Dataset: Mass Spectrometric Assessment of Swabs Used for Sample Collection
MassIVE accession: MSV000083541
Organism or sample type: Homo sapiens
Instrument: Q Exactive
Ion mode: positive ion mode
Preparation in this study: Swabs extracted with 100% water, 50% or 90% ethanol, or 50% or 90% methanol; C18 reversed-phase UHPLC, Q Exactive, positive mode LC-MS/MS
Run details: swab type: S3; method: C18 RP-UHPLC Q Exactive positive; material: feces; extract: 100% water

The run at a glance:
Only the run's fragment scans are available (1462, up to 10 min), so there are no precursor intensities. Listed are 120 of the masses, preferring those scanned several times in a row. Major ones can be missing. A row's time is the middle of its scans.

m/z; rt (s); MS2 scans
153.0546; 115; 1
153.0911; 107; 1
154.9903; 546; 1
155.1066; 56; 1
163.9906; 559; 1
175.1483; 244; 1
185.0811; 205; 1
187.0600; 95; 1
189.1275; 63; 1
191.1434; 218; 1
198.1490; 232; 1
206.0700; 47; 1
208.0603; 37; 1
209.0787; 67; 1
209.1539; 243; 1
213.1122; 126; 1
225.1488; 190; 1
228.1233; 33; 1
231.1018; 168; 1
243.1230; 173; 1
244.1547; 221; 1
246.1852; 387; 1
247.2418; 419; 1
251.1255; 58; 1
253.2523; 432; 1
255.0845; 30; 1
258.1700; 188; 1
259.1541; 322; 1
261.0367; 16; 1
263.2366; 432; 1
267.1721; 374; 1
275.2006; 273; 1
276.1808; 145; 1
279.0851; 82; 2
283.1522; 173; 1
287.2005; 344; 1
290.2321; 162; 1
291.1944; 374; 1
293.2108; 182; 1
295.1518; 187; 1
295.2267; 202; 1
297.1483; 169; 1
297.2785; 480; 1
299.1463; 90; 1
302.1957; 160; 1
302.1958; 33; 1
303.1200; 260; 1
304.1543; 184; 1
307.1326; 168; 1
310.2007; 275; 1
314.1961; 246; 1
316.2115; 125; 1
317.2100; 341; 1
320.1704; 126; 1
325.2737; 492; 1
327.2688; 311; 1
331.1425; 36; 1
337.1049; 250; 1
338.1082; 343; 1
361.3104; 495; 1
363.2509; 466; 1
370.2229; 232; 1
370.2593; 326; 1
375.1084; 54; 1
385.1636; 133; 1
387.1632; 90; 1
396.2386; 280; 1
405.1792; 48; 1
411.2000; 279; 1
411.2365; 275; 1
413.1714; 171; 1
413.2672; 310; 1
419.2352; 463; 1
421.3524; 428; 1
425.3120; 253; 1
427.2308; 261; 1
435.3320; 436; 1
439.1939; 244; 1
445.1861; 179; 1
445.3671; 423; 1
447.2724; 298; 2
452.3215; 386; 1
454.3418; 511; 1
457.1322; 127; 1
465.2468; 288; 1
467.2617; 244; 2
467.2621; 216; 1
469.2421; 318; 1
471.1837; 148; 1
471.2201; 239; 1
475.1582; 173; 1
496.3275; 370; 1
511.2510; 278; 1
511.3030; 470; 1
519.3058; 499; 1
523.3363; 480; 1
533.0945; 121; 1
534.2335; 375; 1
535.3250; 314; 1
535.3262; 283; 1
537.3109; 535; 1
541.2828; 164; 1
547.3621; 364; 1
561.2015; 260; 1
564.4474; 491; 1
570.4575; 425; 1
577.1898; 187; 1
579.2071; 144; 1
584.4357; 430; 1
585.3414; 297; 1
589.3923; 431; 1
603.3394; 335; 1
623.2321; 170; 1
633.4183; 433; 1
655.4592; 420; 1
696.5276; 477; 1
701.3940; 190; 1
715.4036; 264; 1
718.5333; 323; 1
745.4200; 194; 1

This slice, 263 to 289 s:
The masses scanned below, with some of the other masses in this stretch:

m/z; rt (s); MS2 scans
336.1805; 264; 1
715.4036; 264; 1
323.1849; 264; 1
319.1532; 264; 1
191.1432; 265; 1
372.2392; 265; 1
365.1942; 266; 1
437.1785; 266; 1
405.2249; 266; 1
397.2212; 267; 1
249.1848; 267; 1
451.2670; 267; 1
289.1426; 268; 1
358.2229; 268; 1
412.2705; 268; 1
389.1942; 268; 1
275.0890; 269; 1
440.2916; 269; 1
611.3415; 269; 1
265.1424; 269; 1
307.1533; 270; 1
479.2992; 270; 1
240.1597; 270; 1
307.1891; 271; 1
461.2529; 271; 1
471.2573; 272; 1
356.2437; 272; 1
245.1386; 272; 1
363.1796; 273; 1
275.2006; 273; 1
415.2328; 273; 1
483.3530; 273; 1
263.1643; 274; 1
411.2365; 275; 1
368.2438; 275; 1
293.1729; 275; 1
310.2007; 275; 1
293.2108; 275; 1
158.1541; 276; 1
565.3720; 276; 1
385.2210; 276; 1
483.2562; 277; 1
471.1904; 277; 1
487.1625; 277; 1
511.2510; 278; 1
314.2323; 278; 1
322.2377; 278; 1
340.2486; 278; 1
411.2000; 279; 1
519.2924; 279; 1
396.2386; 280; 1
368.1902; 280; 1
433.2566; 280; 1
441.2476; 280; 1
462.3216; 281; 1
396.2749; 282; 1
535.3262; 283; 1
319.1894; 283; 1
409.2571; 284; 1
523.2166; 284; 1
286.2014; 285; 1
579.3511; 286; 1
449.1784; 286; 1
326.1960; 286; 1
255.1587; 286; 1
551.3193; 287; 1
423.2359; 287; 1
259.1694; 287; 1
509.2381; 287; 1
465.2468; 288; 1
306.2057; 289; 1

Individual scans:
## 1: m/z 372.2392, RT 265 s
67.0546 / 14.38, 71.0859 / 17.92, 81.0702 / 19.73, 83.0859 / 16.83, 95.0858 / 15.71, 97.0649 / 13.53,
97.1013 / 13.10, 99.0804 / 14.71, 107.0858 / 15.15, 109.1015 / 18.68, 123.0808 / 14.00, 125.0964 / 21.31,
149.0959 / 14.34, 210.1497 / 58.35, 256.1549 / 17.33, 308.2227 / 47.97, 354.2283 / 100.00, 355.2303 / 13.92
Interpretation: Tentative composition C19H34NO6+. This ion alone may not settle the call. Confidence 0.67.
Fragment ions: 354.2283 C19H32NO5+ loss of H2O; 308.2227 C18H30NO3+ loss of CH2O2 + H2O; 256.1549 C13H22NO4+; 210.1497 C12H20NO2+; 149.0959 C10H13O+; 125.0964 C8H13O+; 123.0808 C8H11O+; 109.1015 C8H13+; 107.0858 C8H11+; 99.0804 C6H11O+; 97.1013 C7H13+; 97.0649 C6H9O+; 95.0858 C7H11+; 83.0859 C6H11+; 81.0702 C6H9+; 71.0859 C5H11+; 67.0546 C5H7+

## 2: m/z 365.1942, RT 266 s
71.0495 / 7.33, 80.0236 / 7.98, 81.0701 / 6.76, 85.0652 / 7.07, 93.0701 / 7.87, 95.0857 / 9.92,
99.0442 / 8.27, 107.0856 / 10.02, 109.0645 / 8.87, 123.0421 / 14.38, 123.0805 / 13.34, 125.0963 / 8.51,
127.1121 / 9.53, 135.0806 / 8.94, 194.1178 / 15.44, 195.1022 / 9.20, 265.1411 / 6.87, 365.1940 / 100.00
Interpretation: By mass alone: 135.0806 C9H11O+, 127.1121 C8H15O+, 125.0963 C8H13O+, 123.0805 C8H11O+, 107.0856 C8H11+, 99.0442 C5H7O2+, 95.0857 C7H11+, 93.0701 C7H9+, 85.0652 C5H9O+, 81.0701 C6H9+, 71.0495 C4H7O+.

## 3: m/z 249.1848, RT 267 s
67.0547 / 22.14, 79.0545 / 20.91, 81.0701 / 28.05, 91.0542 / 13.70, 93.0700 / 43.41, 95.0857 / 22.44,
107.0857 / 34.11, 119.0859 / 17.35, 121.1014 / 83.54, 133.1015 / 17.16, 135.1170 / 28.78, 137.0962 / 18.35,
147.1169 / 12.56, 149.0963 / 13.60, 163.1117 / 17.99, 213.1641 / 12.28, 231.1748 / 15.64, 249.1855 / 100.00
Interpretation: Composition C16H25O2+; not identified further. Confidence 1.00.
Fragment ions: 249.1855 precursor; 231.1748 C16H23O+ loss of H2O; 213.1641 C16H21+ loss of 2 H2O; 163.1117 C11H15O+ loss of C5H10O; 149.0963 C10H13O+; 147.1169 C11H15+; 137.0962 C9H13O+; 135.1170 C10H15+; 133.1015 C10H13+; 121.1014 C9H13+; 119.0859 C9H11+; 107.0857 C8H11+; 95.0857 C7H11+; 93.0700 C7H9+; 91.0542 C7H7+; 81.0701 C6H9+; 79.0545 C6H7+; 67.0547 C5H7+

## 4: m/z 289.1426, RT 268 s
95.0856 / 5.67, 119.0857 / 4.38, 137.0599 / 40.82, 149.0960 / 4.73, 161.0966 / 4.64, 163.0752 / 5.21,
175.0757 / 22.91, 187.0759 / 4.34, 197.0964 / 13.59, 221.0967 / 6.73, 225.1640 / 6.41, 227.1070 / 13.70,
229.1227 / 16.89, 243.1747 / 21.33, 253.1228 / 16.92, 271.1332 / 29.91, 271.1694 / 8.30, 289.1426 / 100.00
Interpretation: Tentative composition C17H21O4+. Confidence 0.81.
Fragment ions: 289.1426 precursor; 271.1332 C17H19O3+ loss of H2O; 253.1228 C17H17O2+ loss of 2 H2O; 229.1227 C15H17O2+ loss of C2H4O2; 227.1070 C15H15O2+ loss of C2H6O2; 221.0967 C16H13O+; 197.0964 C14H13O+ loss of C3H8O3; 187.0759 C12H11O2+; 175.0757 C11H11O2+; 163.0752 C10H11O2+; 161.0966 C11H13O+; 149.0960 C10H13O+; 137.0599 C8H9O2+; 119.0857 C9H11+; 95.0856 C7H11+

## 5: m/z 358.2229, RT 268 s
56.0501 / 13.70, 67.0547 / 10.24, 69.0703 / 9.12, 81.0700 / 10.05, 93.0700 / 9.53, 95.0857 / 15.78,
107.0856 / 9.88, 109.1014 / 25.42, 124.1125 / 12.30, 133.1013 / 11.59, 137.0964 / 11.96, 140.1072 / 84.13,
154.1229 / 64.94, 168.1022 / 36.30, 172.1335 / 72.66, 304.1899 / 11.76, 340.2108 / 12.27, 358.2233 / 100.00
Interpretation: Best formula C18H31NO6 as [M+H]+; not identified further.
Fragment ions: 358.2233 precursor; 304.1899 C18H26NO3+ loss of 3 H2O; 172.1335 C9H18NO2+; 168.1022 C9H14NO2+; 154.1229 C9H16NO+; 140.1072 C8H14NO+; 137.0964 C9H13O+; 133.1013 C10H13+; 124.1125 C8H14N+; 109.1014 C8H13+; 107.0856 C8H11+; 95.0857 C7H11+; 93.0700 C7H9+; 81.0700 C6H9+; 69.0703 C5H9+; 67.0547 C5H7+; 56.0501 C3H6N+

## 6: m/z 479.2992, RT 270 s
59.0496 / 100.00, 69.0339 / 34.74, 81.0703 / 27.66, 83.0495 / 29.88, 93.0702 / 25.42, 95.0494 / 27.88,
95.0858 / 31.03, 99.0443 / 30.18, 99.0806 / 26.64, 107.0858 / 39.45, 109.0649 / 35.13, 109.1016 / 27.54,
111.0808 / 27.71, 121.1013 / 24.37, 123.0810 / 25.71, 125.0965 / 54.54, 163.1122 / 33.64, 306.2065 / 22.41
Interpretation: Composition C27H43O7+; not identified further. Confidence 0.93.
Fragment ions: 163.1122 C11H15O+; 125.0965 C8H13O+; 123.0810 C8H11O+; 121.1013 C9H13+; 111.0808 C7H11O+; 109.1016 C8H13+; 109.0649 C7H9O+; 107.0858 C8H11+; 99.0806 C6H11O+; 99.0443 C5H7O2+; 95.0858 C7H11+; 95.0494 C6H7O+; 93.0702 C7H9+; 83.0495 C5H7O+; 81.0703 C6H9+; 69.0339 C4H5O+; 59.0496 C3H7O+

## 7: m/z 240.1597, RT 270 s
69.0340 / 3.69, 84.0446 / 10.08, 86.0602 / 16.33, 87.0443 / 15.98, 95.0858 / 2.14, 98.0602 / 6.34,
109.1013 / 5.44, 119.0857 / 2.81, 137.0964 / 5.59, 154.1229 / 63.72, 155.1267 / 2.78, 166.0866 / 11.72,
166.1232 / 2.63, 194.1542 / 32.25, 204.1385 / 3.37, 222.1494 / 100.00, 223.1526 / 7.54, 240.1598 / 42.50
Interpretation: Composition C13H22NO3+; not identified further. Confidence 1.00.
Fragment ions: 240.1598 precursor; 222.1494 C13H20NO2+ loss of H2O; 194.1542 C12H20NO+ loss of CH2O2; 166.0866 C9H12NO2+ loss of C4H10O; 154.1229 C9H16NO+ loss of C4H6O2; 137.0964 C9H13O+; 109.1013 C8H13+; 98.0602 C5H8NO+; 87.0443 C4H7O2+; 86.0602 C4H8NO+; 84.0446 C4H6NO+

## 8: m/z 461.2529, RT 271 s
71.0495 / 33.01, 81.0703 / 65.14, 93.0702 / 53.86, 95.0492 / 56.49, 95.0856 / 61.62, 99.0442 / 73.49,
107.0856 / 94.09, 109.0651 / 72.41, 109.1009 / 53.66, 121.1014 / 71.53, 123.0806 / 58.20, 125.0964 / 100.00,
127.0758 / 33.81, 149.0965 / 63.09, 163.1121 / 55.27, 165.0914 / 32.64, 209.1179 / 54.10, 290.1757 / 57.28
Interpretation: Tentative composition C26H37O7+. This scan alone may not settle the call. Confidence 0.64.
Fragment ions: 209.1179 C12H17O3+; 165.0914 C10H13O2+; 163.1121 C11H15O+; 149.0965 C10H13O+; 127.0758 C7H11O2+; 125.0964 C8H13O+; 123.0806 C8H11O+; 121.1014 C9H13+; 109.1009 C8H13+; 109.0651 C7H9O+; 107.0856 C8H11+; 99.0442 C5H7O2+; 95.0856 C7H11+; 95.0492 C6H7O+; 93.0702 C7H9+; 81.0703 C6H9+; 71.0495 C4H7O+

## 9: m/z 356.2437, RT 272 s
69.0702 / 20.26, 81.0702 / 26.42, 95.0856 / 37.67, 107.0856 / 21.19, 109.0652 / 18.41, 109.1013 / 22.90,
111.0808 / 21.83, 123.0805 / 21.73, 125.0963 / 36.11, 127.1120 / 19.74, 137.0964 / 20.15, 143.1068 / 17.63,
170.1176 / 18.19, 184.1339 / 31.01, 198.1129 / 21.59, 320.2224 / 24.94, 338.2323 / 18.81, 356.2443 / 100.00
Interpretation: Tentative composition C19H34NO5+. Confidence 0.63.
Fragment ions: 356.2443 precursor; 338.2323 C19H32NO4+ loss of H2O; 320.2224 C19H30NO3+ loss of 2 H2O; 198.1129 C10H16NO3+; 184.1339 C10H18NO2+; 170.1176 C9H16NO2+; 143.1068 C8H15O2+; 137.0964 C9H13O+; 127.1120 C8H15O+; 125.0963 C8H13O+; 123.0805 C8H11O+; 111.0808 C7H11O+; 109.1013 C8H13+; 109.0652 C7H9O+; 107.0856 C8H11+; 95.0856 C7H11+; 81.0702 C6H9+; 69.0702 C5H9+

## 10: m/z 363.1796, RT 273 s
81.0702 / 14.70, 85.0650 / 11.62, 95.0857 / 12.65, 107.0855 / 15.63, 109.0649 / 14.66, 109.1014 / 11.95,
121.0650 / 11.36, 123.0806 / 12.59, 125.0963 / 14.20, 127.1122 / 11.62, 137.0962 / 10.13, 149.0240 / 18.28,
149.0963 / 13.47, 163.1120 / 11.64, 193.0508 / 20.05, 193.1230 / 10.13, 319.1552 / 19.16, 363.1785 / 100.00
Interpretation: By mass alone: 163.1120 C11H15O+, 149.0963 C10H13O+, 137.0962 C9H13O+, 127.1122 C8H15O+, 125.0963 C8H13O+, 123.0806 C8H11O+, 121.0650 C8H9O+, 109.1014 C8H13+, 109.0649 C7H9O+, 107.0855 C8H11+, 95.0857 C7H11+, 85.0650 C5H9O+, 81.0702 C6H9+.

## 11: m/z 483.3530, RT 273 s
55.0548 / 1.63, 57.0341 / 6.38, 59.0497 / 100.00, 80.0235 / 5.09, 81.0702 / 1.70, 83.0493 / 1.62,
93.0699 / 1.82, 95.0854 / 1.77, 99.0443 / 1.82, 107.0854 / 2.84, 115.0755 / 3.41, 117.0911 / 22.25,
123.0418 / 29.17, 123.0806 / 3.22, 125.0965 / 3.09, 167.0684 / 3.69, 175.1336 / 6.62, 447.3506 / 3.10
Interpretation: Tentative: PPG (8) (C24H50O9, [M+H]+), CC(O)COC(C)COC(C)COC(C)COC(C)COC(C)COC(C)COC(C)CO, or a close isomer. (Organic oxygen compounds > Organooxygen compounds).
Fragment ions: 175.1336 C9H19O3+; 117.0911 C6H13O2+; 115.0755 C6H11O2+; 59.0497 C3H7O+; 57.0341 C3H5O+

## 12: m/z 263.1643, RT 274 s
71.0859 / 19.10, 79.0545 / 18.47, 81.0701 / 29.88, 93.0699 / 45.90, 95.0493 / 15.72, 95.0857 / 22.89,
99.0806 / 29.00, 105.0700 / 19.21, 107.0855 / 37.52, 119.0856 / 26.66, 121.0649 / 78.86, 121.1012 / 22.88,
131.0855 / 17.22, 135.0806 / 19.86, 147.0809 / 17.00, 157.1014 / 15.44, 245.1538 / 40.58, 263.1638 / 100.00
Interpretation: Composition C16H23O3+; not identified further. Confidence 1.00.
Fragment ions: 263.1638 precursor; 245.1538 C16H21O2+ loss of H2O; 157.1014 C12H13+; 147.0809 C10H11O+; 135.0806 C9H11O+; 131.0855 C10H11+; 121.1012 C9H13+; 121.0649 C8H9O+; 119.0856 C9H11+; 107.0855 C8H11+; 105.0700 C8H9+; 99.0806 C6H11O+; 95.0857 C7H11+; 95.0493 C6H7O+; 93.0699 C7H9+; 81.0701 C6H9+; 79.0545 C6H7+; 71.0859 C5H11+

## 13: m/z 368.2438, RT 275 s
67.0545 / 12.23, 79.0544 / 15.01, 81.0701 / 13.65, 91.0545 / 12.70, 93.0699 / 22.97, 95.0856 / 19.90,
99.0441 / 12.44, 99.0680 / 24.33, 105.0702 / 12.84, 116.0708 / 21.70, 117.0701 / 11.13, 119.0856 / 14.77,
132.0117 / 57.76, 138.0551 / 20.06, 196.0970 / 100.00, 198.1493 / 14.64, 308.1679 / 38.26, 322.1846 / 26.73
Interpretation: Tentative composition C20H34NO5+. Confidence 0.63.
Fragment ions: 198.1493 C11H20NO2+; 196.0970 C10H14NO3+; 119.0856 C9H11+; 117.0701 C9H9+; 105.0702 C8H9+; 99.0441 C5H7O2+; 95.0856 C7H11+; 93.0699 C7H9+; 91.0545 C7H7+; 81.0701 C6H9+; 79.0544 C6H7+; 67.0545 C5H7+

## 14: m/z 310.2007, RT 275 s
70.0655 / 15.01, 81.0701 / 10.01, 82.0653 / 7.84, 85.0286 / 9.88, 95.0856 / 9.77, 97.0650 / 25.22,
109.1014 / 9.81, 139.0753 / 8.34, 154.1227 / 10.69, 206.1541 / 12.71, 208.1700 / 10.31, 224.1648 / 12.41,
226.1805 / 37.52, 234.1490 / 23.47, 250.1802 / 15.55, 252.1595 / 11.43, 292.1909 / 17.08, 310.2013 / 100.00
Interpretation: Precursor ion composition C17H28NO4+; no structure assigned.
Fragment ions: 310.2013 precursor; 292.1909 C17H26NO3+ loss of H2O; 252.1595 C14H22NO3+ loss of C3H6O; 250.1802 C15H24NO2+ loss of C2H4O2; 234.1490 C14H20NO2+ loss of C3H8O2; 226.1805 C13H24NO2+ loss of C4H4O2; 224.1648 C13H22NO2+ loss of C4H6O2; 208.1700 C13H22NO+; 206.1541 C13H20NO+; 154.1227 C9H16NO+; 139.0753 C8H11O2+; 109.1014 C8H13+; 97.0650 C6H9O+; 95.0856 C7H11+; 85.0286 C4H5O2+; 82.0653 C5H8N+; 81.0701 C6H9+; 70.0655 C4H8N+

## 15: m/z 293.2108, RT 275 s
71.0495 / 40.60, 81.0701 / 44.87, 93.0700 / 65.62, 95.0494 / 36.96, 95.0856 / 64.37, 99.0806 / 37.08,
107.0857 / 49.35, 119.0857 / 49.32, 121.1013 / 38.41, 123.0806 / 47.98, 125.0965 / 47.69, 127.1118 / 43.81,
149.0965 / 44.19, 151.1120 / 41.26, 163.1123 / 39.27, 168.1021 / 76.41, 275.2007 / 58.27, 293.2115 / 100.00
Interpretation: Composition C18H29O3+; not identified further. Confidence 1.00. Likely class: Fatty Acyls.
Fragment ions: 293.2115 precursor; 275.2007 C18H27O2+ loss of H2O; 163.1123 C11H15O+; 151.1120 C10H15O+; 149.0965 C10H13O+; 127.1118 C8H15O+; 125.0965 C8H13O+; 123.0806 C8H11O+; 121.1013 C9H13+; 119.0857 C9H11+; 107.0857 C8H11+; 99.0806 C6H11O+; 95.0856 C7H11+; 95.0494 C6H7O+; 93.0700 C7H9+; 81.0701 C6H9+; 71.0495 C4H7O+

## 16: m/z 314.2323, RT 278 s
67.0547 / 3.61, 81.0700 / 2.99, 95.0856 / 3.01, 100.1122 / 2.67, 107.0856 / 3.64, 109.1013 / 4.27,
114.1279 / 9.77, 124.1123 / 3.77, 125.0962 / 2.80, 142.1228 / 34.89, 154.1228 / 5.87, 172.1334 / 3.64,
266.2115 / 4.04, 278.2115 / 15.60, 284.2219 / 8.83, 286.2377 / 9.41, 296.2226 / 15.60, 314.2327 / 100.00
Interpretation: Composition C17H32NO4+; not identified further. Confidence 0.97.
Fragment ions: 314.2327 precursor; 296.2226 C17H30NO3+ loss of H2O; 286.2377 C16H32NO3+ loss of CO; 284.2219 C16H30NO3+ loss of CH2O; 278.2115 C17H28NO2+ loss of 2 H2O; 266.2115 C16H28NO2+ loss of CH4O2; 172.1334 C9H18NO2+; 154.1228 C9H16NO+; 142.1228 C8H16NO+; 125.0962 C8H13O+; 124.1123 C8H14N+; 114.1279 C7H16N+; 109.1013 C8H13+; 107.0856 C8H11+; 100.1122 C6H14N+; 95.0856 C7H11+; 81.0700 C6H9+; 67.0547 C5H7+

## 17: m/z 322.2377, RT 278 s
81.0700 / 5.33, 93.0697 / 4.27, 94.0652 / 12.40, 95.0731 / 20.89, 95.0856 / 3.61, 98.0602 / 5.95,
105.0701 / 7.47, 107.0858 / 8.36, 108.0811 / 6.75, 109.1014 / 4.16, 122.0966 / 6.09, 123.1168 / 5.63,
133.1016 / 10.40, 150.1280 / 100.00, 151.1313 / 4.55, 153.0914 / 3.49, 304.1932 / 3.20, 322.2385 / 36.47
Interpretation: Tentative composition C19H32NO3+. Confidence 0.88.
Fragment ions: 322.2385 precursor; 150.1280 C10H16N+; 133.1016 C10H13+; 123.1168 C9H15+; 122.0966 C8H12N+; 109.1014 C8H13+; 108.0811 C7H10N+; 107.0858 C8H11+; 105.0701 C8H9+; 98.0602 C5H8NO+; 94.0652 C6H8N+; 93.0697 C7H9+; 81.0700 C6H9+

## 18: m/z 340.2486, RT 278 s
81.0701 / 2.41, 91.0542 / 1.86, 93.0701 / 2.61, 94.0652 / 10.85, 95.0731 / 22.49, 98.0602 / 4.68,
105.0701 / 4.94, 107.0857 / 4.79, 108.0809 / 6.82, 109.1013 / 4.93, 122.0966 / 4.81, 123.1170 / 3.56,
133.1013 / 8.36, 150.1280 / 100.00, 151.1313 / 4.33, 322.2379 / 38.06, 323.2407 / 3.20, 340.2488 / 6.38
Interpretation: Likely formula C19H33NO4 ([M+H]+, ion C19H34NO4+). Confidence 0.90.
Fragment ions: 340.2488 precursor; 322.2379 C19H32NO3+ loss of H2O; 150.1280 C10H16N+; 133.1013 C10H13+; 122.0966 C8H12N+; 109.1013 C8H13+; 108.0809 C7H10N+; 107.0857 C8H11+; 105.0701 C8H9+; 98.0602 C5H8NO+; 94.0652 C6H8N+

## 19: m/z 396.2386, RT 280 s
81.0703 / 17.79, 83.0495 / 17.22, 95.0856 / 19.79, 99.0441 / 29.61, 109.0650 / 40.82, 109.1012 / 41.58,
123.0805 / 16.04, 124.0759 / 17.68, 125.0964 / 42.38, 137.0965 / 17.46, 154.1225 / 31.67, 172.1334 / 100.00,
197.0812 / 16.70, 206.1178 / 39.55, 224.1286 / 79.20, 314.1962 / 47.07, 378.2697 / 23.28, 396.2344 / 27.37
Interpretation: Formula only (level 4): ion C21H34NO6+; adduct uncertain.
Fragment ions: 396.2344 precursor; 314.1962 C16H28NO5+ loss of C5H6O; 224.1286 C12H18NO3+; 206.1178 C12H16NO2+; 197.0812 C10H13O4+; 172.1334 C9H18NO2+; 154.1225 C9H16NO+; 137.0965 C9H13O+; 125.0964 C8H13O+; 124.0759 C7H10NO+; 123.0805 C8H11O+; 109.1012 C8H13+; 109.0650 C7H9O+; 99.0441 C5H7O2+; 95.0856 C7H11+; 83.0495 C5H7O+; 81.0703 C6H9+

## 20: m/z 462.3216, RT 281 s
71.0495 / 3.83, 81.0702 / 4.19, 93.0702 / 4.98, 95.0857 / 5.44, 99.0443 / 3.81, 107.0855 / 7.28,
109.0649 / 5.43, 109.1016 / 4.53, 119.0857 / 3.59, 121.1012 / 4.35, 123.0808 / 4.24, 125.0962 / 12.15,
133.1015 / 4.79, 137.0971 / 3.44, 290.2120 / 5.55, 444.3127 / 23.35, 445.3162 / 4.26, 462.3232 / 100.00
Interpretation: Formula only (level 4): ion C27H44NO5+; adduct uncertain.
Fragment ions: 462.3232 precursor; 444.3127 C27H42NO4+ loss of H2O; 290.2120 C18H28NO2+; 137.0971 C9H13O+; 133.1015 C10H13+; 125.0962 C8H13O+; 123.0808 C8H11O+; 121.1012 C9H13+; 119.0857 C9H11+; 109.1016 C8H13+; 109.0649 C7H9O+; 107.0855 C8H11+; 99.0443 C5H7O2+; 95.0857 C7H11+; 93.0702 C7H9+; 81.0702 C6H9+; 71.0495 C4H7O+

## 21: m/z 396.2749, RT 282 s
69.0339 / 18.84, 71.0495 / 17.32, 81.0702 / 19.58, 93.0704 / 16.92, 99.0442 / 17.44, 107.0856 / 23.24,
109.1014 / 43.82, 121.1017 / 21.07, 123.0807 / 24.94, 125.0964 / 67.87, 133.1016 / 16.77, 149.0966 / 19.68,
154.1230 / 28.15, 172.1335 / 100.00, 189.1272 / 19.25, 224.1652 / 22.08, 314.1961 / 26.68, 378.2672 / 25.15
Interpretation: Likely formula C22H37NO5 ([M+H]+, ion C22H38NO5+). Confidence 0.81.
Fragment ions: 314.1961 C16H28NO5+ loss of C6H10; 224.1652 C13H22NO2+; 189.1272 C13H17O+; 172.1335 C9H18NO2+; 154.1230 C9H16NO+; 149.0966 C10H13O+; 133.1016 C10H13+; 125.0964 C8H13O+; 123.0807 C8H11O+; 121.1017 C9H13+; 109.1014 C8H13+; 107.0856 C8H11+; 99.0442 C5H7O2+; 93.0704 C7H9+; 81.0702 C6H9+; 71.0495 C4H7O+; 69.0339 C4H5O+

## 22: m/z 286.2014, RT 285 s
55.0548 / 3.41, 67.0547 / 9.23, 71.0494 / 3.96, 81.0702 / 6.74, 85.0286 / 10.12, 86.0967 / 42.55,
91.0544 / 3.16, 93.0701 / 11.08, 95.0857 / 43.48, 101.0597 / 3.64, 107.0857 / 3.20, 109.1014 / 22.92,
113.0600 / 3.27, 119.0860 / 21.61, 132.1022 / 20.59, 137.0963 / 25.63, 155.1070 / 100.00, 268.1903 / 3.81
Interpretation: Composition C15H28NO4+; not identified further. Confidence 1.00. Likely class: Carboxylic acids and derivatives.
Fragment ions: 155.1070 C9H15O2+; 137.0963 C9H13O+; 132.1022 C6H14NO2+; 119.0860 C9H11+; 109.1014 C8H13+; 95.0857 C7H11+; 93.0701 C7H9+; 86.0967 C5H12N+; 85.0286 C4H5O2+; 81.0702 C6H9+; 67.0547 C5H7+

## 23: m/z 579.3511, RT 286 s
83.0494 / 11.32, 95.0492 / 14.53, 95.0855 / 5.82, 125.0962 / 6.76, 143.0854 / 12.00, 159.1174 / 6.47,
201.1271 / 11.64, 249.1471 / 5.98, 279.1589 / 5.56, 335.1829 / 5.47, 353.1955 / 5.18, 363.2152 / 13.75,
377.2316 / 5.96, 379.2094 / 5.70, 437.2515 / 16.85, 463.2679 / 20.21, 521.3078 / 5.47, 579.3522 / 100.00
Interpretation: Ranked ion formulas (unconfirmed): C30H52NaO9+ 0.23. By mass alone: 159.1174 C12H15+, 143.0854 C11H11+, 125.0962 C8H13O+, 95.0855 C7H11+, 95.0492 C6H7O+, 83.0494 C5H7O+.

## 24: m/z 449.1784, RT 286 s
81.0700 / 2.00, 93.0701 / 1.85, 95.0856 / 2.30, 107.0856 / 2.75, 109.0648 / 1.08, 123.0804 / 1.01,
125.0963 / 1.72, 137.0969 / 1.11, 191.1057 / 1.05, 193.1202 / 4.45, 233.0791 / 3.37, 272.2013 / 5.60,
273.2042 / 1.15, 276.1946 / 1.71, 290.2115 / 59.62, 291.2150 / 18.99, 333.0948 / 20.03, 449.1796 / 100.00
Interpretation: Tentative composition C21H30NaO9+. This scan alone may not settle the call.

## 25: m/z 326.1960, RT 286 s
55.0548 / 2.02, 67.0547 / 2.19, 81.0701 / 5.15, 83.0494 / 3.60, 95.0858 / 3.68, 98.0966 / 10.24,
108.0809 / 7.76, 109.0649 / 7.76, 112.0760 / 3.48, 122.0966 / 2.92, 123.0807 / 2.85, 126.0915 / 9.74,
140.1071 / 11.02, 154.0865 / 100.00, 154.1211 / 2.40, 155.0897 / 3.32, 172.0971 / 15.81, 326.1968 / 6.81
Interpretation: Likely formula C17H27NO5 ([M+H]+, ion C17H28NO5+). Confidence 0.74.
Fragment ions: 326.1968 precursor; 172.0971 C8H14NO3+; 154.0865 C8H12NO2+; 140.1071 C8H14NO+; 126.0915 C7H12NO+; 109.0649 C7H9O+; 108.0809 C7H10N+; 98.0966 C6H12N+; 81.0701 C6H9+

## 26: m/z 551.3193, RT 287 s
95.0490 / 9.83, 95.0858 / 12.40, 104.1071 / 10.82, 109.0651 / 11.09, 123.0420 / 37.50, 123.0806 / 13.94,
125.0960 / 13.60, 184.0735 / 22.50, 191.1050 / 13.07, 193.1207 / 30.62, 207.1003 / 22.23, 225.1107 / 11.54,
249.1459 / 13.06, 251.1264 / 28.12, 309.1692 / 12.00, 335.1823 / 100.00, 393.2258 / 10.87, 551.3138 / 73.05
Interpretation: By mass alone: 123.0806 C8H11O+, 109.0651 C7H9O+, 104.1071 C5H14NO+, 95.0858 C7H11+.

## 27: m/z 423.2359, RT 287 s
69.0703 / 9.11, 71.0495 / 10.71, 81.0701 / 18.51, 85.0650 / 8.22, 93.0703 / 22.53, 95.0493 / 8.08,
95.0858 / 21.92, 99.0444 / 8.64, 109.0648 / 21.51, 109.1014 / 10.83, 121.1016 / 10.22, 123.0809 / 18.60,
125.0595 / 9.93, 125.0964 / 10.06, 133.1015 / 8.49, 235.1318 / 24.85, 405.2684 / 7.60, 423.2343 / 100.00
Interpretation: Likely formula C21H36O7 ([M+Na]+, ion C21H36NaO7+). This scan alone may not settle the call. Confidence 0.82.
Fragment ions: 423.2343 precursor; 235.1318 C12H20NaO3+; 133.1015 C10H13+; 125.0964 C8H13O+; 125.0595 C7H9O2+; 123.0809 C8H11O+; 121.1016 C9H13+; 109.1014 C8H13+; 109.0648 C7H9O+; 99.0444 C5H7O2+; 95.0858 C7H11+; 95.0493 C6H7O+; 93.0703 C7H9+; 85.0650 C5H9O+; 81.0701 C6H9+; 71.0495 C4H7O+; 69.0703 C5H9+

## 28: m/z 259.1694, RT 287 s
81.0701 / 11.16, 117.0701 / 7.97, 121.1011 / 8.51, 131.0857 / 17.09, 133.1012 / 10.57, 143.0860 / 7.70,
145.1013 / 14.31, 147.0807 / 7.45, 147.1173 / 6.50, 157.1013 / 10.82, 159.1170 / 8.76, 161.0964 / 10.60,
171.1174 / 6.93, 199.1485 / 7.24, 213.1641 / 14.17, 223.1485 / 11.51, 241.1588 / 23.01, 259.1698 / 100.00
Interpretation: Composition C17H23O2+; not identified further. Confidence 1.00.
Fragment ions: 259.1698 precursor; 241.1588 C17H21O+ loss of H2O; 223.1485 C17H19+ loss of 2 H2O; 213.1641 C16H21+ loss of CH2O2; 199.1485 C15H19+ loss of C2H4O2; 171.1174 C13H15+ loss of C4H8O2; 161.0964 C11H13O+ loss of C6H10O; 159.1170 C12H15+; 157.1013 C12H13+; 147.1173 C11H15+; 147.0807 C10H11O+; 145.1013 C11H13+; 143.0860 C11H11+; 133.1012 C10H13+; 131.0857 C10H11+; 121.1011 C9H13+; 117.0701 C9H9+; 81.0701 C6H9+

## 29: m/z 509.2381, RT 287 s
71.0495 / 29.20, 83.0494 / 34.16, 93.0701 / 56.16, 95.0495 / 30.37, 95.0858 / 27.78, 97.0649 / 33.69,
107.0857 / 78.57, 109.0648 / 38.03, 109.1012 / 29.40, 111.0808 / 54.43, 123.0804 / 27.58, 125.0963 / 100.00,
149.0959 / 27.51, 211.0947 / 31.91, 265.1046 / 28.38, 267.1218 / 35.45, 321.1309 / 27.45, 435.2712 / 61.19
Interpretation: By mass alone: 125.0963 C8H13O+, 111.0808 C7H11O+, 109.1012 C8H13+, 109.0648 C7H9O+, 107.0857 C8H11+, 97.0649 C6H9O+, 95.0858 C7H11+, 95.0495 C6H7O+, 93.0701 C7H9+, 83.0494 C5H7O+, 71.0495 C4H7O+.

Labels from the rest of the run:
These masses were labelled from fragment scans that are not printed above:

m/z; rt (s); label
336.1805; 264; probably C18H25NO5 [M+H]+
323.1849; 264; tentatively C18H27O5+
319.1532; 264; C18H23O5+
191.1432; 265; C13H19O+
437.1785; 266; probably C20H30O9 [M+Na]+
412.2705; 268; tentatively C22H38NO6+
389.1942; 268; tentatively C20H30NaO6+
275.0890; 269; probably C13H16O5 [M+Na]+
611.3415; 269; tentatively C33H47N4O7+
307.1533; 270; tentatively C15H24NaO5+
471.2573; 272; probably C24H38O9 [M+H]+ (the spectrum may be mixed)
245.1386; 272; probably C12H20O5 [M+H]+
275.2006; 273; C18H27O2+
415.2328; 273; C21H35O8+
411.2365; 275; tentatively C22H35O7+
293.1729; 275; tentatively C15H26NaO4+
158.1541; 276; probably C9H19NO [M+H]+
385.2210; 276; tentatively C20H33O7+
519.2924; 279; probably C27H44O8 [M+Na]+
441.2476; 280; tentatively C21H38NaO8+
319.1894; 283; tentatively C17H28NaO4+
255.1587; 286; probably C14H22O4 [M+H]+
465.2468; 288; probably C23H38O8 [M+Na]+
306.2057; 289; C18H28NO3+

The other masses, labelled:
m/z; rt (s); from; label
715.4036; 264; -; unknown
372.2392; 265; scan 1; tentatively C19H34NO6+
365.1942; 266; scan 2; unknown
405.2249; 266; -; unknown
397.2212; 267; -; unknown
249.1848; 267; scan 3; C16H25O2+
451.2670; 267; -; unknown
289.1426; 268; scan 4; tentatively C17H21O4+
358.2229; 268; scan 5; probably C18H31NO6 [M+H]+
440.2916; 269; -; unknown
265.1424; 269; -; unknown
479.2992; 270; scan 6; C27H43O7+
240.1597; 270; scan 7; C13H22NO3+
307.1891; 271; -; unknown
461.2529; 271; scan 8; tentatively C26H37O7+
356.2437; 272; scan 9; tentatively C19H34NO5+
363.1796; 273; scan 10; unknown
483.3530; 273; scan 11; tentatively PPG (8) or an isomer, C24H50O9 [M+H]+, usually a lab contaminant
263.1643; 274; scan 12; C16H23O3+
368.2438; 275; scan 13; tentatively C20H34NO5+
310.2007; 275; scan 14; C17H28NO4+
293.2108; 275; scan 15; C18H29O3+
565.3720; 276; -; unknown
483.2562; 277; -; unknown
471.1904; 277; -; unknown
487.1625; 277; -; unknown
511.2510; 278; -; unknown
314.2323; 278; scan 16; C17H32NO4+
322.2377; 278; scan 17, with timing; probably [M+H-H2O]+ of the molecule that gives 340.2486 (C19H33NO4)
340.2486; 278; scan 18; probably C19H33NO4 [M+H]+
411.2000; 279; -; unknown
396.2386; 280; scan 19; C21H34NO6+
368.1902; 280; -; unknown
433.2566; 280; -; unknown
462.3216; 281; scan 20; C27H44NO5+
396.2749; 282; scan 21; probably C22H37NO5 [M+H]+
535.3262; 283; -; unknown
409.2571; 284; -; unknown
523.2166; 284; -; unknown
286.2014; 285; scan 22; C15H28NO4+
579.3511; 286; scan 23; unknown
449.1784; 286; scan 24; tentatively C21H30NaO9+
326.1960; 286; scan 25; probably C17H27NO5 [M+H]+
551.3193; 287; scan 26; unknown
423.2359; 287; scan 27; probably C21H36O7 [M+Na]+
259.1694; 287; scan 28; C17H23O2+
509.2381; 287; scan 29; unknown

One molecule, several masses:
- At 278 s, 2 masses probably come from one molecule, C19H33NO4: 340.2486 [M+H]+ and 322.2377 [M+H-H2O]+.